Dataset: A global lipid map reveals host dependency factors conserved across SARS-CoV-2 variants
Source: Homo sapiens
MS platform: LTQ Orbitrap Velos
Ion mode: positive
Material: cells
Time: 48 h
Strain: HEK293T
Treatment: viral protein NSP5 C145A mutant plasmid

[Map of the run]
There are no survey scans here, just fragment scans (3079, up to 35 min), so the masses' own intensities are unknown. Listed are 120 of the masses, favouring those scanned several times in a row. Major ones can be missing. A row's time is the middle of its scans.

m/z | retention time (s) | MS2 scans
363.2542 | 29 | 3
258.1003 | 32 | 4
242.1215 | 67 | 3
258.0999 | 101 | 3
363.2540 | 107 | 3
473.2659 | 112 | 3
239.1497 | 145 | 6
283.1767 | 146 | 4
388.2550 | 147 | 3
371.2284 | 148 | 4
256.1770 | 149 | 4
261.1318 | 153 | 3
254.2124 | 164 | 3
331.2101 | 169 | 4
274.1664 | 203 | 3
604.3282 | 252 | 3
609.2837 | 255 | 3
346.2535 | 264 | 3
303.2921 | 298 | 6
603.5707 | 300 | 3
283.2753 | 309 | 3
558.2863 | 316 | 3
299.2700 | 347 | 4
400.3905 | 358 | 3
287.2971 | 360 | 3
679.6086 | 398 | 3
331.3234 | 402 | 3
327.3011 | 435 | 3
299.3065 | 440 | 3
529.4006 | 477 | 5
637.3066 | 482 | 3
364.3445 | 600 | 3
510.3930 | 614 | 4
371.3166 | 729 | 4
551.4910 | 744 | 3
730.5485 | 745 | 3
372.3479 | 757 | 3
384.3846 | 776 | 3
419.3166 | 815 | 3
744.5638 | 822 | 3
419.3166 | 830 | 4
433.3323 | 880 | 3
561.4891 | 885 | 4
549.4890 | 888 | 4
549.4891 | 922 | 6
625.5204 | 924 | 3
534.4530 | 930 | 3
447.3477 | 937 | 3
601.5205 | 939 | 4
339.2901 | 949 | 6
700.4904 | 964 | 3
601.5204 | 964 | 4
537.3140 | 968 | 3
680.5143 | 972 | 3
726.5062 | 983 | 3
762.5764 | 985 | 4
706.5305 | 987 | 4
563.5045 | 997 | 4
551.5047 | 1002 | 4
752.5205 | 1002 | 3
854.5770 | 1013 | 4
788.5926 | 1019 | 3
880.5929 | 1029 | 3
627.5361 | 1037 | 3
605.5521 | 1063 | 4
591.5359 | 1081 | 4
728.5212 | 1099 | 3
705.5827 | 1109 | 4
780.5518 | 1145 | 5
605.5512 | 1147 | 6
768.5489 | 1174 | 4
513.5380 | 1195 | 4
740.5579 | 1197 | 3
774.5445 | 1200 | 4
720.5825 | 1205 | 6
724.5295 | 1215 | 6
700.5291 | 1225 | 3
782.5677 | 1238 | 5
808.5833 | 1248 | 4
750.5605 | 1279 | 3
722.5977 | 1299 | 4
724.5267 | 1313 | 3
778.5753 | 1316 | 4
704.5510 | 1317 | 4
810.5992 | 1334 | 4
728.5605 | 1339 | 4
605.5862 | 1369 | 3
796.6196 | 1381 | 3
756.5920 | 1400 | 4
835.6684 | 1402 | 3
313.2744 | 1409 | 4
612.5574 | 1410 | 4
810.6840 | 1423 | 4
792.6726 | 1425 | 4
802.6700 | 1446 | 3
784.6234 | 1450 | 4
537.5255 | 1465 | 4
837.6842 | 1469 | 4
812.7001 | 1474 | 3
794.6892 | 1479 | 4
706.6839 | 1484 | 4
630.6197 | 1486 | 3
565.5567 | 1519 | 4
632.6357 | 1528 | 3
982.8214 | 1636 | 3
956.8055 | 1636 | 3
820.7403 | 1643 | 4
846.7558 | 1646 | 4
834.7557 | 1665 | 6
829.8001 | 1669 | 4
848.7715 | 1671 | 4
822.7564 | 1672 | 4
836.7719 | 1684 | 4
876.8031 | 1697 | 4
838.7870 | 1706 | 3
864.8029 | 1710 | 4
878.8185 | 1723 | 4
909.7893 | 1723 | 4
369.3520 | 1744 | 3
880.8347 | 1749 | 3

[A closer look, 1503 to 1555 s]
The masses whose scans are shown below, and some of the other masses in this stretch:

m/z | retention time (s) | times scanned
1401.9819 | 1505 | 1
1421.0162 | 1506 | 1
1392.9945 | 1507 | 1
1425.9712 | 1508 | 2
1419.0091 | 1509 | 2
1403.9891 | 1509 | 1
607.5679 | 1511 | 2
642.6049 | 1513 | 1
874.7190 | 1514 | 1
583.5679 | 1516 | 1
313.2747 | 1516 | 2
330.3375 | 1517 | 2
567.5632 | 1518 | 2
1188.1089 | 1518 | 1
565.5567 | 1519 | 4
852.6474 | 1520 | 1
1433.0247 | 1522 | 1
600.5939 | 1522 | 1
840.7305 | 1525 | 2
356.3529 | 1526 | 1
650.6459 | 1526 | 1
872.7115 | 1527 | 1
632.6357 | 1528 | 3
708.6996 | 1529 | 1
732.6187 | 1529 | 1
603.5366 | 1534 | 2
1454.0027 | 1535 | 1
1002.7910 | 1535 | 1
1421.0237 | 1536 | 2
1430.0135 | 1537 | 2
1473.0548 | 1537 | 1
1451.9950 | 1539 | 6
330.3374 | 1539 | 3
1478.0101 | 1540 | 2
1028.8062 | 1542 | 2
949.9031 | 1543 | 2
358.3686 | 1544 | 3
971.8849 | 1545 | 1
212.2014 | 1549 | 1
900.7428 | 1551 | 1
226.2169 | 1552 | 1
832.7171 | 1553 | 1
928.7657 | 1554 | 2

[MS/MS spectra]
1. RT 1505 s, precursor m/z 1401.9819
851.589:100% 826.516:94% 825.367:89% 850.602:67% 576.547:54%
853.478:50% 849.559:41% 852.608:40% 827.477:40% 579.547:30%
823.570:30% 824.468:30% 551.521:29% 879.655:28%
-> Ion formula probably C77H143O17P2+. Another ion of the same compound would help confirm this. Much of the strong signal is not assigned to this ion.

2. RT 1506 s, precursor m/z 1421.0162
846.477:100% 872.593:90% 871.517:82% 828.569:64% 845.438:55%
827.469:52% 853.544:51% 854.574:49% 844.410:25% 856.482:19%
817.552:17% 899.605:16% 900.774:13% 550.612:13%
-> Ion formula probably C77H146NO17P2+. The selected precursor is its M+2 isotope peak.

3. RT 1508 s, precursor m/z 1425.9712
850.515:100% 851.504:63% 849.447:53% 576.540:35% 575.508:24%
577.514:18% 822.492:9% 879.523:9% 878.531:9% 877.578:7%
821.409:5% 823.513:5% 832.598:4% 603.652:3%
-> Ion formula probably C77H142NaO17P2+. The selected precursor is its M+2 isotope peak.

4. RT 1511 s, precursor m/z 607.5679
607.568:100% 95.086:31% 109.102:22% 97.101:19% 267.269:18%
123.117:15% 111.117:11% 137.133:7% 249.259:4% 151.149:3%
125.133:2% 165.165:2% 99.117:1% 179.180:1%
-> The ion is C39H75O4+. Confidence 1.00.
Peak formulas, by exact mass: 607.568 precursor; 267.269 C18H35O+; 249.259 C18H33+; 165.165 C12H21+; 151.149 C11H19+; 137.133 C10H17+; 125.133 C9H17+; 123.117 C9H15+; 111.117 C8H15+; 109.102 C8H13+; 99.117 C7H15+; 97.101 C7H13+; 95.086 C7H11+

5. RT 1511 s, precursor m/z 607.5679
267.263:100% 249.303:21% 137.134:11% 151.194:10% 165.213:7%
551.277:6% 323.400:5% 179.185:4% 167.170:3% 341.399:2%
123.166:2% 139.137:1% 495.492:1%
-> The ion is C39H75O4+. This scan alone may not settle the call. Much of the strong signal is not assigned to this ion.

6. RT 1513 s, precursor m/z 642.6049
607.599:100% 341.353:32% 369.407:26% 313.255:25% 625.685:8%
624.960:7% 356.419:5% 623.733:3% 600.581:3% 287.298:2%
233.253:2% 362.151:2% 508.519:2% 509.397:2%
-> Ion formula probably C39H80NO5+. Much of the strong signal is not assigned to this ion.

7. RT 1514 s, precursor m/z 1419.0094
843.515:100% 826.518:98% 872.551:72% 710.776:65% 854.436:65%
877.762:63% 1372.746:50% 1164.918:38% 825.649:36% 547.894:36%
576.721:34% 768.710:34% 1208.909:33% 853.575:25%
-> Ion formula probably C77H146NO17P2+. Much of the strong signal is not assigned to this ion.

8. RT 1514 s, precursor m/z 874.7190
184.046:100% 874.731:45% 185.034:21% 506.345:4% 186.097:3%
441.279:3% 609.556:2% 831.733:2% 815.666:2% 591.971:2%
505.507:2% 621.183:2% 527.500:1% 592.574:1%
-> Ion formula probably C50H99NO8P+. The selected precursor is its M+2 isotope peak.

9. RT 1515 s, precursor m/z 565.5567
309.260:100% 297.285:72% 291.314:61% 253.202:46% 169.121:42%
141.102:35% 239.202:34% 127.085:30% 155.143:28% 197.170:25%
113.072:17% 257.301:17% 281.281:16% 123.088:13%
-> Low-mass fragments fit 155.143 C10H19O+, 113.072 C5H9N2O+.

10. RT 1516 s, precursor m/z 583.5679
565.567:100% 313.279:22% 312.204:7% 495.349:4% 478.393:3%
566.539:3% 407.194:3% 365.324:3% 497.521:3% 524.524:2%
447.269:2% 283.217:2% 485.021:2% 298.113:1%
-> The ion is C37H75O4+. This scan alone may not settle the call. Much of the strong signal is not assigned to this ion.

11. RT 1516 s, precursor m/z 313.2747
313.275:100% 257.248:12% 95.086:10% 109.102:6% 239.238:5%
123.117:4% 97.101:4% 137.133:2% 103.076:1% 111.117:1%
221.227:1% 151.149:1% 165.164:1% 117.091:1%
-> The ion is C19H37O3+. Confidence 1.00. Class: Glycerolipids.
Peak formulas, by exact mass: 313.275 precursor; 257.248 C16H33O2+ (loss of C3H4O); 239.238 C16H31O+ (loss of C3H6O2); 221.227 C16H29+ (loss of C3H8O3); 165.164 C12H21+; 151.149 C11H19+; 137.133 C10H17+; 123.117 C9H15+; 117.091 C6H13O2+; 111.117 C8H15+; 109.102 C8H13+; 103.076 C5H11O2+; 97.101 C7H13+; 95.086 C7H11+

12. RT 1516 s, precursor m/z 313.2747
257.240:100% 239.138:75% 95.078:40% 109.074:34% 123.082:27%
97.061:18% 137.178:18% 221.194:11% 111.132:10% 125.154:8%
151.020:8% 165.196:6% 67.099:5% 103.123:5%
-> The ion is C19H37O3+. This scan alone may not settle the call. Much of the strong signal is not assigned to this ion.

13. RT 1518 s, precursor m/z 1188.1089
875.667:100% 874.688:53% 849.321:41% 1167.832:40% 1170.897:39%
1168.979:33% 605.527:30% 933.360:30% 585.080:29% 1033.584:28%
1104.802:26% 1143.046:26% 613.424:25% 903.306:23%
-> Ion formula probably C74H148NaO8+. Another ion of the same compound would help confirm this.

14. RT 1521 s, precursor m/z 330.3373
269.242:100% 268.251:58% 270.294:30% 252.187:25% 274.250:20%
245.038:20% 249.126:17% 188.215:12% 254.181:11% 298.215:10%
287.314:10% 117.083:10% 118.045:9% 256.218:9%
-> Ion formula probably C20H44NO2+. Much of the strong signal is not assigned to this ion.

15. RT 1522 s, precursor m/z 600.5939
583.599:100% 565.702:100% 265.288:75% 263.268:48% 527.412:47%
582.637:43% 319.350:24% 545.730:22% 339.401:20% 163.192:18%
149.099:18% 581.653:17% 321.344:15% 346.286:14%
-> Ion formula probably C37H78NO4+. Much of the strong signal is not assigned to this ion.

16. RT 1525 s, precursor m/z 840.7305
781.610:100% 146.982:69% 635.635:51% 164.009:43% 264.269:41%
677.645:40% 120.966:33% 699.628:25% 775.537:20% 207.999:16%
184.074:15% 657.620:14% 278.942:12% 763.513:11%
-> The fragments point to hexosylceramide: HexCer 18:1;O2/26:0, C50H97NO8, [M+H]+.
Peak formulas, by exact mass: 677.645 C44H85O4+; 635.635 C42H83O3+; 264.269 C18H34N+

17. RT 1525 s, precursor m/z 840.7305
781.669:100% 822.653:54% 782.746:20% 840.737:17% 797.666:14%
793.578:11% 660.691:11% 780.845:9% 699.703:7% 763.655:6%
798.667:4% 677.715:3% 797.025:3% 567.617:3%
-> Ion formula probably C50H98NO8+. Much of the strong signal is not assigned to this ion.

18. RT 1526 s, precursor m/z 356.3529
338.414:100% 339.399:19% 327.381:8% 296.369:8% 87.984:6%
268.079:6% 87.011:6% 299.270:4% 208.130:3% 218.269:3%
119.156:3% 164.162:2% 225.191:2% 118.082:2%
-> Ion formula probably C22H46NO2+. Much of the strong signal is not assigned to this ion.

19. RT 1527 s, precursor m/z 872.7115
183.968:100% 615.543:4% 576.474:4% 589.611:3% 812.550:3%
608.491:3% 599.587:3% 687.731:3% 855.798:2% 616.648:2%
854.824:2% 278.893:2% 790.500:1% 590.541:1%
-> The ion is C50H99NO8P+. This scan alone may not settle the call. Much of the strong signal is not assigned to this ion.

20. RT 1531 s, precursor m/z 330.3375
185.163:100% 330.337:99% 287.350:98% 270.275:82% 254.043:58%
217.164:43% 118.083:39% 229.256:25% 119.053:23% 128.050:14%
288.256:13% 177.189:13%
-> Ion formula probably C20H44NO2+. Much of the strong signal is not assigned to this ion.

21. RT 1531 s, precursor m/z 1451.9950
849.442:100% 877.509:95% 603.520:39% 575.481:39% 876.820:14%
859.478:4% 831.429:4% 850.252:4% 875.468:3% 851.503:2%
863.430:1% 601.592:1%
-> Ion formula probably C79H146NaO17P2+. This scan alone may not settle the call. Much of the strong signal is not assigned to this ion.

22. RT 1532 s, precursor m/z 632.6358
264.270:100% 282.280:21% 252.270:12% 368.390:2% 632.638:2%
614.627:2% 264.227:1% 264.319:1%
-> [M+H-H2O]+ of Cer 18:1;O2/24:0, C42H83NO3 (rule-based lipid annotation). Double-bond positions are not determined.
Peak formulas, by exact mass: 632.638 precursor; 282.280 C18H36NO+; 264.270 C18H34N+; 252.270 C17H34N+

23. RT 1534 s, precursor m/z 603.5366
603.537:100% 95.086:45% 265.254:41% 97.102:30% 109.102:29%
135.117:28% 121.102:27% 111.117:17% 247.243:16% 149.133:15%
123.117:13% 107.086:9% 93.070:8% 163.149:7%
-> The ion is C39H71O4+. Confidence 1.00.
Peak formulas, by exact mass: 603.537 precursor; 265.254 C18H33O+; 247.243 C18H31+; 163.149 C12H19+; 149.133 C11H17+; 135.117 C10H15+; 123.117 C9H15+; 121.102 C9H13+; 111.117 C8H15+; 109.102 C8H13+; 107.086 C8H11+; 97.102 C7H13+; 95.086 C7H11+; 93.070 C7H9+

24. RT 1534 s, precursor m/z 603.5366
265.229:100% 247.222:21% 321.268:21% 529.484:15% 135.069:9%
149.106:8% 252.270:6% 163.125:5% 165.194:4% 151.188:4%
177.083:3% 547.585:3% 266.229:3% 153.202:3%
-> The ion is C39H71O4+. This scan alone may not settle the call. Much of the strong signal is not assigned to this ion.

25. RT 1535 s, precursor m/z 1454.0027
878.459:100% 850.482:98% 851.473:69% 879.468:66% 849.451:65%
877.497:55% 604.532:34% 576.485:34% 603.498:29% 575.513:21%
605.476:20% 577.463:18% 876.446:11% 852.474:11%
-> Ion formula probably C79H146NaO17P2+. The selected precursor is its M+2 isotope peak.

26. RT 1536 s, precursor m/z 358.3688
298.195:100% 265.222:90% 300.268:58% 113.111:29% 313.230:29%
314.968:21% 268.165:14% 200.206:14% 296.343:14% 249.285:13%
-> Ion formula probably C22H48NO2+.

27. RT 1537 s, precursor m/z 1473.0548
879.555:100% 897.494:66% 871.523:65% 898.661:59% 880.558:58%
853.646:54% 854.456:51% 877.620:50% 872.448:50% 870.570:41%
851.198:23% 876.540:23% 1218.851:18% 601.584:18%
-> Ion formula probably C81H152NO17P2+. Much of the strong signal is not assigned to this ion.

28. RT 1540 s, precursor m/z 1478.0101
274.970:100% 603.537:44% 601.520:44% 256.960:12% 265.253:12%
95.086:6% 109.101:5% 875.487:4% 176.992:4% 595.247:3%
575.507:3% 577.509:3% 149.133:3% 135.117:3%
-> Tentatively the lipid CL 72:5 (C81H148O17P2, [M+Na]+). Confidence 0.57.
Peak formulas, by exact mass: 274.970 C3H10NaO9P2+; 265.253 C18H33O+; 256.960 C3H8NaO8P2+; 109.101 C8H13+; 95.086 C7H11+

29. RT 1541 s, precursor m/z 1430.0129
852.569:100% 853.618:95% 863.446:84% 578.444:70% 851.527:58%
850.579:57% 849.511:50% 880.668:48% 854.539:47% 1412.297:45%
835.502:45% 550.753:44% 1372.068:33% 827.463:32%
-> Ion formula probably C79H147O17P2+. Another ion of the same compound would help confirm this. Much of the strong signal is not assigned to this ion.

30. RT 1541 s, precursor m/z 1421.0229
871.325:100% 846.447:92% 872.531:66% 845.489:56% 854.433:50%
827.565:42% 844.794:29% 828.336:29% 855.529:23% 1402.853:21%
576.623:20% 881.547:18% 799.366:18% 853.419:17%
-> Ion formula probably C77H148NO17P2+. This scan alone may not settle the call. Much of the strong signal is not assigned to this ion.

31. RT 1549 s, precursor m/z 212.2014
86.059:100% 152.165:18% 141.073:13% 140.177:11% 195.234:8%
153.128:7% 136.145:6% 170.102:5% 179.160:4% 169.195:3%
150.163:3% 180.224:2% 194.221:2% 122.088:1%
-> Ion formula probably C13H26NO+.

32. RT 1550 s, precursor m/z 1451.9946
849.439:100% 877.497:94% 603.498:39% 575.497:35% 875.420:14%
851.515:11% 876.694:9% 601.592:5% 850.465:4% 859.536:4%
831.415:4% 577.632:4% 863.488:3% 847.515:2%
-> Ion formula probably C79H146NaO17P2+. This scan alone may not settle the call. Much of the strong signal is not assigned to this ion.

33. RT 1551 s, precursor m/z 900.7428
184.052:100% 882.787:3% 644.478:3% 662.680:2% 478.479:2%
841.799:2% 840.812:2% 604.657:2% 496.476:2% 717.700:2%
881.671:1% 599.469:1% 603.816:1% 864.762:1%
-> Ion formula probably C52H103NO8P+. Confidence 0.51.

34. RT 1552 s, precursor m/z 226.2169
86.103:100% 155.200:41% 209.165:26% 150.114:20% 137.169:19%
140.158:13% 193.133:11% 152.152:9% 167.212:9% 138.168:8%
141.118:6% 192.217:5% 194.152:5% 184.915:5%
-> Ion formula probably C14H28NO+. This scan alone may not settle the call. Much of the strong signal is not assigned to this ion.

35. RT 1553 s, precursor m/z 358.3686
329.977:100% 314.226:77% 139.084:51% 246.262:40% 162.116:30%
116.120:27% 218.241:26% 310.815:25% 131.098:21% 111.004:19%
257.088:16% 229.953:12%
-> Ion formula probably C22H48NO2+.

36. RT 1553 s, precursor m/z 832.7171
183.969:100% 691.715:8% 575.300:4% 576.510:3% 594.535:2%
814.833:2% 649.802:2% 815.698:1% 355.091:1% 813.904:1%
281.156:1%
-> Ion formula probably C48H99NO7P+. This scan alone may not settle the call. Much of the strong signal is not assigned to this ion.

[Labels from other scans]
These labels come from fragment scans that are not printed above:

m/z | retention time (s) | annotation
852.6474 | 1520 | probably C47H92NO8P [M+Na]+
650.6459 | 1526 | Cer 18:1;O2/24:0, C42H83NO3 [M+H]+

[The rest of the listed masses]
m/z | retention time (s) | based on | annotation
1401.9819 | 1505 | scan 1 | tentatively C77H143O17P2+ (the spectrum may be mixed)
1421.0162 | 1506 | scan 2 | perhaps an isotope peak of C77H146NO17P2+
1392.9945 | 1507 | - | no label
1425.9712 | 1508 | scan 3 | perhaps an isotope peak of C77H142NaO17P2+
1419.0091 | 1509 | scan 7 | tentatively C77H146NO17P2+ (the spectrum may be mixed)
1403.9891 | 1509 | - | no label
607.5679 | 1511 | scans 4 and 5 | C39H75O4+
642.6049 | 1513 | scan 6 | tentatively C39H80NO5+ (the spectrum may be mixed)
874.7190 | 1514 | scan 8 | perhaps an isotope peak of C50H99NO8P+
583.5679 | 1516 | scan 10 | probably C37H75O4+ (the spectrum may be mixed)
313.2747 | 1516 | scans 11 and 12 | C19H37O3+
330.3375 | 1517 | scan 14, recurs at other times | tentatively C20H44NO2+ (the spectrum may be mixed) (perhaps background, or a peak's tail)
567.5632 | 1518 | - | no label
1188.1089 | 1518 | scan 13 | tentatively C74H148NaO8+
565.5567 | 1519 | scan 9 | no label
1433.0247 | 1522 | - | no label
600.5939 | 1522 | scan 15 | tentatively C37H78NO4+ (the spectrum may be mixed)
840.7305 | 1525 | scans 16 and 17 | HexCer 18:1;O2/26:0, C50H97NO8 [M+H]+
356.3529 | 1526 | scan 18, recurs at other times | tentatively C22H46NO2+ (the spectrum may be mixed) (perhaps background, or a peak's tail)
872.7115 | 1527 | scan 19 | probably C50H99NO8P+ (the spectrum may be mixed)
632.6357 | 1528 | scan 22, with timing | probably [M+H-H2O]+ of the molecule that gives 650.6459 (Cer 18:1;O2/24:0)
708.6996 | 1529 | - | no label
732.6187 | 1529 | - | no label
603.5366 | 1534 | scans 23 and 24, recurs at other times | C39H71O4+ (perhaps background, or a peak's tail)
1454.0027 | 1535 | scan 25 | perhaps an isotope peak of C79H146NaO17P2+
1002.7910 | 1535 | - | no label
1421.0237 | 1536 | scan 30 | tentatively C77H148NO17P2+ (the spectrum may be mixed)
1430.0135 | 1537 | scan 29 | tentatively C79H147O17P2+ (the spectrum may be mixed)
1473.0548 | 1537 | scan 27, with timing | probably [M+NH4]+ of the molecule that gives 1478.0101 (tentatively CL 72:5)
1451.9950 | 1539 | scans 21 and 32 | tentatively C79H146NaO17P2+ (the spectrum may be mixed)
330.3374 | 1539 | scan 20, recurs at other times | tentatively C20H44NO2+ (the spectrum may be mixed) (perhaps background, or a peak's tail)
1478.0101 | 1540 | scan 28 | tentatively CL 72:5, C81H148O17P2 [M+Na]+
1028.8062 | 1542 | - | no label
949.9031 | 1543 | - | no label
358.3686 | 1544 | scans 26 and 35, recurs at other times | tentatively C22H48NO2+ (perhaps background, or a peak's tail)
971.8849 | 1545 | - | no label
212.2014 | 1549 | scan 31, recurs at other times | tentatively C13H26NO+ (perhaps background, or a peak's tail)
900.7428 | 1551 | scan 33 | tentatively C52H103NO8P+
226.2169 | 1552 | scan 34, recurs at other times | tentatively C14H28NO+ (the spectrum may be mixed) (perhaps background, or a peak's tail)
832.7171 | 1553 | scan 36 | tentatively C48H99NO7P+ (the spectrum may be mixed)
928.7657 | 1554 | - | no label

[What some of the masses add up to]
- At 1526 s, 2 masses probably come from one molecule, Cer 18:1;O2/24:0 (C42H83NO3): 650.6459 [M+H]+ and 632.6357 [M+H-H2O]+.
- At 1540 s, 2 masses probably come from one molecule, tentatively CL 72:5 (C81H148O17P2): 1478.0101 [M+Na]+ and 1473.0548 [M+NH4]+.